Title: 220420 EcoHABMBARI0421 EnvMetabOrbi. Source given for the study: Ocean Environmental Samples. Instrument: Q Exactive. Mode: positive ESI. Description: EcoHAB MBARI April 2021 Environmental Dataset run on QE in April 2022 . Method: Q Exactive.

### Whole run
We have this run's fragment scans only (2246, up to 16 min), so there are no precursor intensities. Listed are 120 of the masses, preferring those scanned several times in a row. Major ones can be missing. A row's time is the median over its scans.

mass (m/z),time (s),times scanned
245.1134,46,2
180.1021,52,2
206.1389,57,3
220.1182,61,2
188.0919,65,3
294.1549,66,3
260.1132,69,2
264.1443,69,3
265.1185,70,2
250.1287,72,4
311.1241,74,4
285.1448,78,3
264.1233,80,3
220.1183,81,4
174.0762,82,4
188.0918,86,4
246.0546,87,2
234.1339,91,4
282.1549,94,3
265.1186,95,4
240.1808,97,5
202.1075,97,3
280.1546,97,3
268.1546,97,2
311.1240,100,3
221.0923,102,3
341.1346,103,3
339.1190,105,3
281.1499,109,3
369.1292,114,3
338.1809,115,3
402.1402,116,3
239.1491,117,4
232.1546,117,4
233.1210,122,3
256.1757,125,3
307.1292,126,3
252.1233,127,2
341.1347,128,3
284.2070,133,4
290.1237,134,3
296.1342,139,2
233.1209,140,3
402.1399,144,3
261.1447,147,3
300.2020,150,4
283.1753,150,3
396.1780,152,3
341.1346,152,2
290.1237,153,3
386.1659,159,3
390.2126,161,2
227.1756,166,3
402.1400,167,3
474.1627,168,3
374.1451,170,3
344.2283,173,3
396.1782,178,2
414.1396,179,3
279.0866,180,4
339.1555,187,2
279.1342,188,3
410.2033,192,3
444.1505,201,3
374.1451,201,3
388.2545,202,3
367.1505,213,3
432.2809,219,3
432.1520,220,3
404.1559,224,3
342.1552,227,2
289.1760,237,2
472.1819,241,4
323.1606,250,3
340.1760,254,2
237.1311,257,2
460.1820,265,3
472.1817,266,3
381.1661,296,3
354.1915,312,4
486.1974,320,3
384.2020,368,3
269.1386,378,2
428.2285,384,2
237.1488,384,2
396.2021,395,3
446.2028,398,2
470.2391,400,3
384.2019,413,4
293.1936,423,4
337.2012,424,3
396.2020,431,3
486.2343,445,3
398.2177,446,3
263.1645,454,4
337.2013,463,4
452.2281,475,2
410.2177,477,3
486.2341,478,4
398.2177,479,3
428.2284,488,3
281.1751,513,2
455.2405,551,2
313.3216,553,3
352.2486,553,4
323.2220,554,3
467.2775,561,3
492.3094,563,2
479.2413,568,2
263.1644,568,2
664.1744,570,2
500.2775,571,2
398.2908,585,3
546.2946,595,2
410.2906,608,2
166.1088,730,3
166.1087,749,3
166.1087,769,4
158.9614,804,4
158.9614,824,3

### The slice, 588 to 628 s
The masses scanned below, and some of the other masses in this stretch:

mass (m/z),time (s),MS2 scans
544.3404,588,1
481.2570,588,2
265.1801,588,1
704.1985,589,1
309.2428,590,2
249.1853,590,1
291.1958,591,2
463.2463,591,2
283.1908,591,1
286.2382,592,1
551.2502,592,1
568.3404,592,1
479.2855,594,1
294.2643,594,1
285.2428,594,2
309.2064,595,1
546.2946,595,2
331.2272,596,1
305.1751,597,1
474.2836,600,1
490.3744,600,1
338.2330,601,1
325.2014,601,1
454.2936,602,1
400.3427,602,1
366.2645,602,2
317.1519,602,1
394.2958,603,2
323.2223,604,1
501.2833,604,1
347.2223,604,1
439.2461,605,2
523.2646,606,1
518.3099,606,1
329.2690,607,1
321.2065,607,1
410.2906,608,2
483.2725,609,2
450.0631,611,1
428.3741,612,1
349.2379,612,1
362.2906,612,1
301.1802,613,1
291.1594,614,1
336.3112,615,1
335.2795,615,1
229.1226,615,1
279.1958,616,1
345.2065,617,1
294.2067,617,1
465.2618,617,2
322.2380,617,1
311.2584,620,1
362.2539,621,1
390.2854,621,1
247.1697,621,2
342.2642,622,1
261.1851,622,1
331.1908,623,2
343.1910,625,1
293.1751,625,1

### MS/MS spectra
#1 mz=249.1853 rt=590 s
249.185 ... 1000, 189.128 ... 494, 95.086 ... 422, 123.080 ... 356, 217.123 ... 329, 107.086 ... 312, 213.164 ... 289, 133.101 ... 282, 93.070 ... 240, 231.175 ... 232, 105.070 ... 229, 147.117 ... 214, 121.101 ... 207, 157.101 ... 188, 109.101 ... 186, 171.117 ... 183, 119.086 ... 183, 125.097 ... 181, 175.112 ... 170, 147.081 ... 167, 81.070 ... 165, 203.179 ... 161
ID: Peaks explained: 189.128 C13H17O+, 123.080 C8H11O+, 95.086 C7H11+. The ion is C16H25O2+. Confidence 1.00.

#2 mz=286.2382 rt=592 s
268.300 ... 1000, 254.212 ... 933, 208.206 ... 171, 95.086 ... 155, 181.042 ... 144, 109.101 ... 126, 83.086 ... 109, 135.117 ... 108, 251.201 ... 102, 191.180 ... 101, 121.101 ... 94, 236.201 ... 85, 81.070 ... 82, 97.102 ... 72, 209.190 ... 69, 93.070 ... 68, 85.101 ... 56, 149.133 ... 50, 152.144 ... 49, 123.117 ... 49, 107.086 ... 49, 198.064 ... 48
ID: Neutral losses: CH4O to 254.212, H2O + NH3 to 251.201. Assigned product ions: 254.212 C15H28NO2+, 208.206 C14H26N+. C16H32NO3+; most likely C16H31NO3 as [M+H]+. No structure assigned. Confidence 0.93.

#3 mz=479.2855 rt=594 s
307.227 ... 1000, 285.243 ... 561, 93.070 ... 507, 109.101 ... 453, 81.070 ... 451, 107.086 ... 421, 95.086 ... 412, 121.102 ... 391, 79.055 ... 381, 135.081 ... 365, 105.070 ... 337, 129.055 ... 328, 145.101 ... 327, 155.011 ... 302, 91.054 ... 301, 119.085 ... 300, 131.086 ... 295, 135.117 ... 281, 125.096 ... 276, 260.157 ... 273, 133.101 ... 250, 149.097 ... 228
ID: C23H43O10+; most likely C23H42O10 as [M+H]+. No structure assigned. A better scan would help confirm this. Confidence 0.92.

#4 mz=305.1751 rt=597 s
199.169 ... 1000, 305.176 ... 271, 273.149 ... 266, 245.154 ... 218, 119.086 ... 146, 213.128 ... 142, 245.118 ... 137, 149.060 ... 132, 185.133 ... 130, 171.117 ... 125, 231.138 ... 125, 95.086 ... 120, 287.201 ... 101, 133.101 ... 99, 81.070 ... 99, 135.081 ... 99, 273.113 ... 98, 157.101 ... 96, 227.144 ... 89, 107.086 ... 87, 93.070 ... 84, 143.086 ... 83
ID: Neutral losses: CH4O to 273.149, C2H4O2 to 245.154. Fragments: 273.149 C17H21O3+, 245.154 C16H21O2+, 245.118 C15H17O3+, 213.128 C15H17O+, 149.060 C9H9O2+, 119.086 C9H11+. The ion is C18H25O4+. Confidence 1.00.

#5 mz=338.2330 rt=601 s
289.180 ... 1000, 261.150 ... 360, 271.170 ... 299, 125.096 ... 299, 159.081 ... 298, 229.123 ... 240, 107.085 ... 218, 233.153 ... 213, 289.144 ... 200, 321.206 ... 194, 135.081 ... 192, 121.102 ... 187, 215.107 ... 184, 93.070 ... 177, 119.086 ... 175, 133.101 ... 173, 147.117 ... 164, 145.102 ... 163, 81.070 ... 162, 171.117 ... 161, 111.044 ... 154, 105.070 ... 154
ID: The ion is C19H32NO4+. Confidence 1.00.

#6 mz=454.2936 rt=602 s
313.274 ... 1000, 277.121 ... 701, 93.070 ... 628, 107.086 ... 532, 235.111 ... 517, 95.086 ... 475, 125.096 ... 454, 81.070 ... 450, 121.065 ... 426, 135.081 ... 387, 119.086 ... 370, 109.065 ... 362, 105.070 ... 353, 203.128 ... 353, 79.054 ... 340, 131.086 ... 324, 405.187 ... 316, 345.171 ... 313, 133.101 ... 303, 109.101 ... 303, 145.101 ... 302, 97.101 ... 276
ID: LPE 16:0, C21H44NO7P, [M+H]+; lysophosphatidylethanolamine by its class-specific fragments.

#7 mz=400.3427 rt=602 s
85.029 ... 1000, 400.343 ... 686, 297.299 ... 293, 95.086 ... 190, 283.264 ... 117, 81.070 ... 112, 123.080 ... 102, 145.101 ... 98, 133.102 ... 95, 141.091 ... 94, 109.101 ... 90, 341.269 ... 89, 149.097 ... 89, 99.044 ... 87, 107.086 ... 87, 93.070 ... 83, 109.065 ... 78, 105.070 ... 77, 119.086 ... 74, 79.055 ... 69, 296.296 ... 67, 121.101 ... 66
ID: Fragment formulas: 283.264 C18H35O2+, 95.086 C7H11+, 85.029 C4H5O2+. The ion is C23H46NO4+. Confidence 1.00. Class: Fatty Acyls.

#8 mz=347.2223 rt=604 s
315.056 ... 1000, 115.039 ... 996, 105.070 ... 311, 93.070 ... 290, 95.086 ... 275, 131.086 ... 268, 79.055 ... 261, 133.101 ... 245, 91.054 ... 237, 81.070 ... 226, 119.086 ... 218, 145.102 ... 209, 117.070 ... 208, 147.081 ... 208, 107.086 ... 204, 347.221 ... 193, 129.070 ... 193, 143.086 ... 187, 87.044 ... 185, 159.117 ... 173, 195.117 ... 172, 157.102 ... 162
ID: The ion is C21H31O4+. Confidence 0.97.

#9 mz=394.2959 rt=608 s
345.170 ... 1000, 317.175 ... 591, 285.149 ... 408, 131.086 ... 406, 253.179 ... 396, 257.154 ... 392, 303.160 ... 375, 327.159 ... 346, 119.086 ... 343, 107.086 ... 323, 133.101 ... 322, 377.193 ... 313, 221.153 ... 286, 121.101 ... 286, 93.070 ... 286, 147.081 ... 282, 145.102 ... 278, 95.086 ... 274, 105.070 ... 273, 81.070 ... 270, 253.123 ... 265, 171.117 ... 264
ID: C23H40NO4+; most likely C23H36O4 as [M+NH4]+. No structure assigned. Confidence 0.83.

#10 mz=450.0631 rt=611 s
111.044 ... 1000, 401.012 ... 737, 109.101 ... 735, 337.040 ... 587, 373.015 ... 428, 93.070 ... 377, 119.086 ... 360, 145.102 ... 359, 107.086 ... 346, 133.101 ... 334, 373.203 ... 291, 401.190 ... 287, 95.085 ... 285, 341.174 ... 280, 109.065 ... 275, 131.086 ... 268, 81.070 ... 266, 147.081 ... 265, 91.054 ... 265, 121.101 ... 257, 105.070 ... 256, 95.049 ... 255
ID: Low-mass fragments fit 145.102 C11H13+, 119.086 C9H11+, 111.044 C6H7O2+, 109.101 C8H13+, 93.070 C7H9+. Formula: undetermined. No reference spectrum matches.

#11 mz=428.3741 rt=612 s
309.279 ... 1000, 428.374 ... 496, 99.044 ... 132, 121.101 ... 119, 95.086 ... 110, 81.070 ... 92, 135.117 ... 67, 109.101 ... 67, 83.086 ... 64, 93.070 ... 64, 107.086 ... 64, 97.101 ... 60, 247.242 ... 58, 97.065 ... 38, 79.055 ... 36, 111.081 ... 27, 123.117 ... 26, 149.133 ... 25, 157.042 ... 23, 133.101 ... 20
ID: The ion is C25H50NO4+. Confidence 0.91.

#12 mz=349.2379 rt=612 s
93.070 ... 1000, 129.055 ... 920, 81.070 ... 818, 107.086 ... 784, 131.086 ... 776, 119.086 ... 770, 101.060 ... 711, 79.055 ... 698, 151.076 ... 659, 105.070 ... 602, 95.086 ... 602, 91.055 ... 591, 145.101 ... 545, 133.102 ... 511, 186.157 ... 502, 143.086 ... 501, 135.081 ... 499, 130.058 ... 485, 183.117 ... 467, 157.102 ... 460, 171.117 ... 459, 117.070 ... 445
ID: C21H33O4+; most likely C21H32O4 as [M+H]+. No structure assigned. Confidence 0.77.

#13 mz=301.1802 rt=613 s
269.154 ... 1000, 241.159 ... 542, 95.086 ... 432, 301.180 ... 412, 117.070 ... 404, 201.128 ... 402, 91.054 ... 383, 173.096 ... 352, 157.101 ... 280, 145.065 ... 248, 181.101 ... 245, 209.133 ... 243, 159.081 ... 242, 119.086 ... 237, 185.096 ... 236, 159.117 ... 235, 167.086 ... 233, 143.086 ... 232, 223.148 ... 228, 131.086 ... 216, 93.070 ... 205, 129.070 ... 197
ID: The ion is C19H25O3+. Confidence 1.00.

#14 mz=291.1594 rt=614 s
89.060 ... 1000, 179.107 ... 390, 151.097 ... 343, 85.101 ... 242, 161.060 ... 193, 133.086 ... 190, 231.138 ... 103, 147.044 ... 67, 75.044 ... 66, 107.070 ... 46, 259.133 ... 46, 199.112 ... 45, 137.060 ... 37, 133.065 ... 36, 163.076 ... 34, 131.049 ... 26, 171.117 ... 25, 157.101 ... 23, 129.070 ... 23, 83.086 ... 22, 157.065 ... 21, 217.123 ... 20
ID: C17H23O4+; most likely C17H22O4 as [M+H]+. No structure assigned. Confidence 0.73.

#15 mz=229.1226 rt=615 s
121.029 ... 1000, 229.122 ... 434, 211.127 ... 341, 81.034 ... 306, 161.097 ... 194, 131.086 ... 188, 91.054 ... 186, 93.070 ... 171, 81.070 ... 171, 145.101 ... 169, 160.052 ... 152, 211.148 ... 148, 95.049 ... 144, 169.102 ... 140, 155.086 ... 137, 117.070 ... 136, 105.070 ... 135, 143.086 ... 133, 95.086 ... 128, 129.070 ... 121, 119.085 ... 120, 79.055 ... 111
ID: Neutral losses: C2H4O2 to 169.102. C15H17O2+; most likely C15H16O2 as [M+H]+. No structure assigned. Confidence 0.88.

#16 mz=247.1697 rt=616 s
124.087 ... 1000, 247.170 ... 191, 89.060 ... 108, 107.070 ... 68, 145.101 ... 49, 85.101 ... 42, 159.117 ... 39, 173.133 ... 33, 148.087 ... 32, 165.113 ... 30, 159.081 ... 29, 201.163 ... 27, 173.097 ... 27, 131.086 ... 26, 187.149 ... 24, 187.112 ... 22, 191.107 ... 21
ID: Fragment formulas: 145.101 C11H13+, 85.101 C6H13+. The ion is C16H23O2+.

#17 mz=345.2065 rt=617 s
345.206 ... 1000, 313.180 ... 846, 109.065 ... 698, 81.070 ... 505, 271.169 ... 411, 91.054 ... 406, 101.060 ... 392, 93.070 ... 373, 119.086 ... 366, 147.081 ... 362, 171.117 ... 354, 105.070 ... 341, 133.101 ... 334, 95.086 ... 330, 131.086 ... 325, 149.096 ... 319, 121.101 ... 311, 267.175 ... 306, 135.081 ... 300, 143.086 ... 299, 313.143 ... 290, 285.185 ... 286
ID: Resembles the [M+H]+ spectrum of Plomestane (C#CCC12CCC(=O)C=C1CCC1C3CCC(=O)C3(C)CCC12, m/z 311.2006); the precursor differs by +H2O2. So [M+H]+ of C21H28O4. The formula is firmer than the structure.

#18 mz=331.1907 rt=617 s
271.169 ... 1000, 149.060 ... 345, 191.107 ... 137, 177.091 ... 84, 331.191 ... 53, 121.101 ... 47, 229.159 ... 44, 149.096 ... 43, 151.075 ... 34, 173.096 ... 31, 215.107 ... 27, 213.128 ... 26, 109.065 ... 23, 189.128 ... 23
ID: The ion is C20H27O4+. Confidence 1.00.

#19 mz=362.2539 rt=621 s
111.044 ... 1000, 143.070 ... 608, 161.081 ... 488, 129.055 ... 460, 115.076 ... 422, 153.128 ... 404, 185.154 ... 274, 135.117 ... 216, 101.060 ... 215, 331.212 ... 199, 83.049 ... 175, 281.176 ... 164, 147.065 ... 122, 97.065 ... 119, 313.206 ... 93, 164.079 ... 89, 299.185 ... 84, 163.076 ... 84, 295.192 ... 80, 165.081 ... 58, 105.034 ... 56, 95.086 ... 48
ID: Fragment formulas: 143.070 C7H11O3+, 111.044 C6H7O2+. The ion is C18H36NO6+. Confidence 1.00. Class: Fatty Acyls.

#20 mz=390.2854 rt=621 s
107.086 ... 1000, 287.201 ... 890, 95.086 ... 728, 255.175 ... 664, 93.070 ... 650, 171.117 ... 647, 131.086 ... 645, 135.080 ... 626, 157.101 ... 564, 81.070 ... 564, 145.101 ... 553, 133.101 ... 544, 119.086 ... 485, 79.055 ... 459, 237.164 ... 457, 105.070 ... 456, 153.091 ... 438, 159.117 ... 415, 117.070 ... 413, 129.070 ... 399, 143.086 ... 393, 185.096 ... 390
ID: Ion formula probably C20H40NO6+. This spectrum alone may not be enough to confirm it. Confidence 0.65.

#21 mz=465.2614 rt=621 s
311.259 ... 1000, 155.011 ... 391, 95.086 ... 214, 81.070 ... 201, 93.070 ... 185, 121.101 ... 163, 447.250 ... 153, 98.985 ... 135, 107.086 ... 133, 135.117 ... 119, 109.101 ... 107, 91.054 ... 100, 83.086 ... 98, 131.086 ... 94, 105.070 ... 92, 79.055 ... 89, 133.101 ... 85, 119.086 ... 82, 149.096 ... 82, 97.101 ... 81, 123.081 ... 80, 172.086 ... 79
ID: Neutral losses: H2O to 447.250. Ion formula probably C22H42O8P+. Confidence 0.79. Class: Glycerophospholipids. A better scan would help confirm this.

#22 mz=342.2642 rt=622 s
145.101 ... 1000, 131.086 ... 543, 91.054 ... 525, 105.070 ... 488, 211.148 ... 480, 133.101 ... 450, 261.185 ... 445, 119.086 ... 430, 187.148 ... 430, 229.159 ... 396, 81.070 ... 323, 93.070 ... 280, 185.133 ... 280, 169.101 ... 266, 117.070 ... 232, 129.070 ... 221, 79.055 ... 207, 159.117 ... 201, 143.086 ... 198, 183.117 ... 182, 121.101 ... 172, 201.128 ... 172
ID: Ion formula probably C19H36NO4+. Confidence 0.56.

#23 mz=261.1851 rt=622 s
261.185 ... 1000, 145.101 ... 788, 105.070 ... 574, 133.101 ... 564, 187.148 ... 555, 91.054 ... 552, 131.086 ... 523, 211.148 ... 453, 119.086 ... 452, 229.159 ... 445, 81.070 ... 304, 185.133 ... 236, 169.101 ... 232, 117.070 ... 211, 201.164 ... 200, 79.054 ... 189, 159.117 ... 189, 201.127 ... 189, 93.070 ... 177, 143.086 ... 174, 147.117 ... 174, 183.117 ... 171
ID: The ion is C17H25O2+. Confidence 1.00.

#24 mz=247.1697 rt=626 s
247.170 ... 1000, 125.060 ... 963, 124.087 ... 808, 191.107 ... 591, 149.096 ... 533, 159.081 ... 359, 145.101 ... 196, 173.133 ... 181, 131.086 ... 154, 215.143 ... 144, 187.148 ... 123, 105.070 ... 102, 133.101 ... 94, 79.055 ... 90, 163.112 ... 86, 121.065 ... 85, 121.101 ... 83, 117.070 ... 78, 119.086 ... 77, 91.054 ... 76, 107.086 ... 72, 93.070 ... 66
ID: The ion is C16H23O2+. Confidence 1.00.

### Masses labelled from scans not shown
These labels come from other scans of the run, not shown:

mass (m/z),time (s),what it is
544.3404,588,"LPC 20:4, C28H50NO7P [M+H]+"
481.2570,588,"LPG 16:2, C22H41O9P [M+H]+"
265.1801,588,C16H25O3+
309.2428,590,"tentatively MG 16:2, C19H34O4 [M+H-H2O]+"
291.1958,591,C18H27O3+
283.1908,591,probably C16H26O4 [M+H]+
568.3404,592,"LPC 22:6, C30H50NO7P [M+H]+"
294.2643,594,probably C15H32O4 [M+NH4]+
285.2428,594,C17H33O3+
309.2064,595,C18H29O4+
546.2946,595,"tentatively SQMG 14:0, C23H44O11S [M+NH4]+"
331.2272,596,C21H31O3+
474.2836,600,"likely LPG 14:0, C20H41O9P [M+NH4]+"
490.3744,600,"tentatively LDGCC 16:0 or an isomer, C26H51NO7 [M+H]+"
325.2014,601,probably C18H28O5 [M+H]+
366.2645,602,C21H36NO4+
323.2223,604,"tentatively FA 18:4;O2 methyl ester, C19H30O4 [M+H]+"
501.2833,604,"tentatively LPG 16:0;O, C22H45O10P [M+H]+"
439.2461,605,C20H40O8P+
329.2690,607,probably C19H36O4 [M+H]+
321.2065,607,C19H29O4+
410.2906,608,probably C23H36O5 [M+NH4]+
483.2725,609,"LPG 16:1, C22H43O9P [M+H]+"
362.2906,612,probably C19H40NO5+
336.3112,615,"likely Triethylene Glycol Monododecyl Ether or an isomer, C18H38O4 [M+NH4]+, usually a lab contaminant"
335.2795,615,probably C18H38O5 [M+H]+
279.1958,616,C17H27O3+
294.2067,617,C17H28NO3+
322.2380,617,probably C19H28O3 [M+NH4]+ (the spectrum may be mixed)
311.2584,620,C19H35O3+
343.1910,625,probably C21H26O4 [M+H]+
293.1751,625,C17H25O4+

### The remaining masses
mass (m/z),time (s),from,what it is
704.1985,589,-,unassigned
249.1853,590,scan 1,C16H25O2+
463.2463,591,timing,probably [M+H-H2O]+ of the molecule that gives 481.2570 (LPG 16:2)
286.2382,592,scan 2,probably C16H31NO3 [M+H]+
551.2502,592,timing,probably [M+Na]+ of the molecule that gives 546.2946 (tentatively SQMG 14:0)
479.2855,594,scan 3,probably C23H42O10 [M+H]+
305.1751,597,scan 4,C18H25O4+
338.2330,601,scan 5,C19H32NO4+
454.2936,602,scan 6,"LPE 16:0, C21H44NO7P [M+H]+"
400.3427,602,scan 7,C23H46NO4+
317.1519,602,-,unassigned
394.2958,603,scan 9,probably C23H36O4 [M+NH4]+
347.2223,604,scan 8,C21H31O4+
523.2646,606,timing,probably [M+Na]+ of the molecule that gives 501.2833 (tentatively LPG 16:0;O)
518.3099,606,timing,probably [M+NH4]+ of the molecule that gives 501.2833 (tentatively LPG 16:0;O)
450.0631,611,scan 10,unassigned
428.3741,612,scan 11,C25H50NO4+
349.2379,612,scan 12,probably C21H32O4 [M+H]+
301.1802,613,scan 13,C19H25O3+
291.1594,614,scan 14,probably C17H22O4 [M+H]+
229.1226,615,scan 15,probably C15H16O2 [M+H]+
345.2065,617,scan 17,probably C21H28O4 [M+H]+
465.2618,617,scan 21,tentatively C22H42O8P+
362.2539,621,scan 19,C18H36NO6+
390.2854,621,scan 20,tentatively C20H40NO6+
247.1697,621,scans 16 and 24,probably C16H23O2+
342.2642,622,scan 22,tentatively C19H36NO4+
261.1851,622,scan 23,C17H25O2+
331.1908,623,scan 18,C20H27O4+

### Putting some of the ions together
- At 588 s, 2 masses probably come from one molecule, LPG 16:2 (C22H41O9P): 481.2570 [M+H]+ and 463.2463 [M+H-H2O]+.
- At 595 s, 2 masses probably come from one molecule, tentatively SQMG 14:0 (C23H44O11S): 546.2946 [M+NH4]+ and 551.2502 [M+Na]+.
- At 604 s, 3 masses probably come from one molecule, tentatively LPG 16:0;O (C22H45O10P): 501.2833 [M+H]+, 523.2646 [M+Na]+ and 518.3099 [M+NH4]+.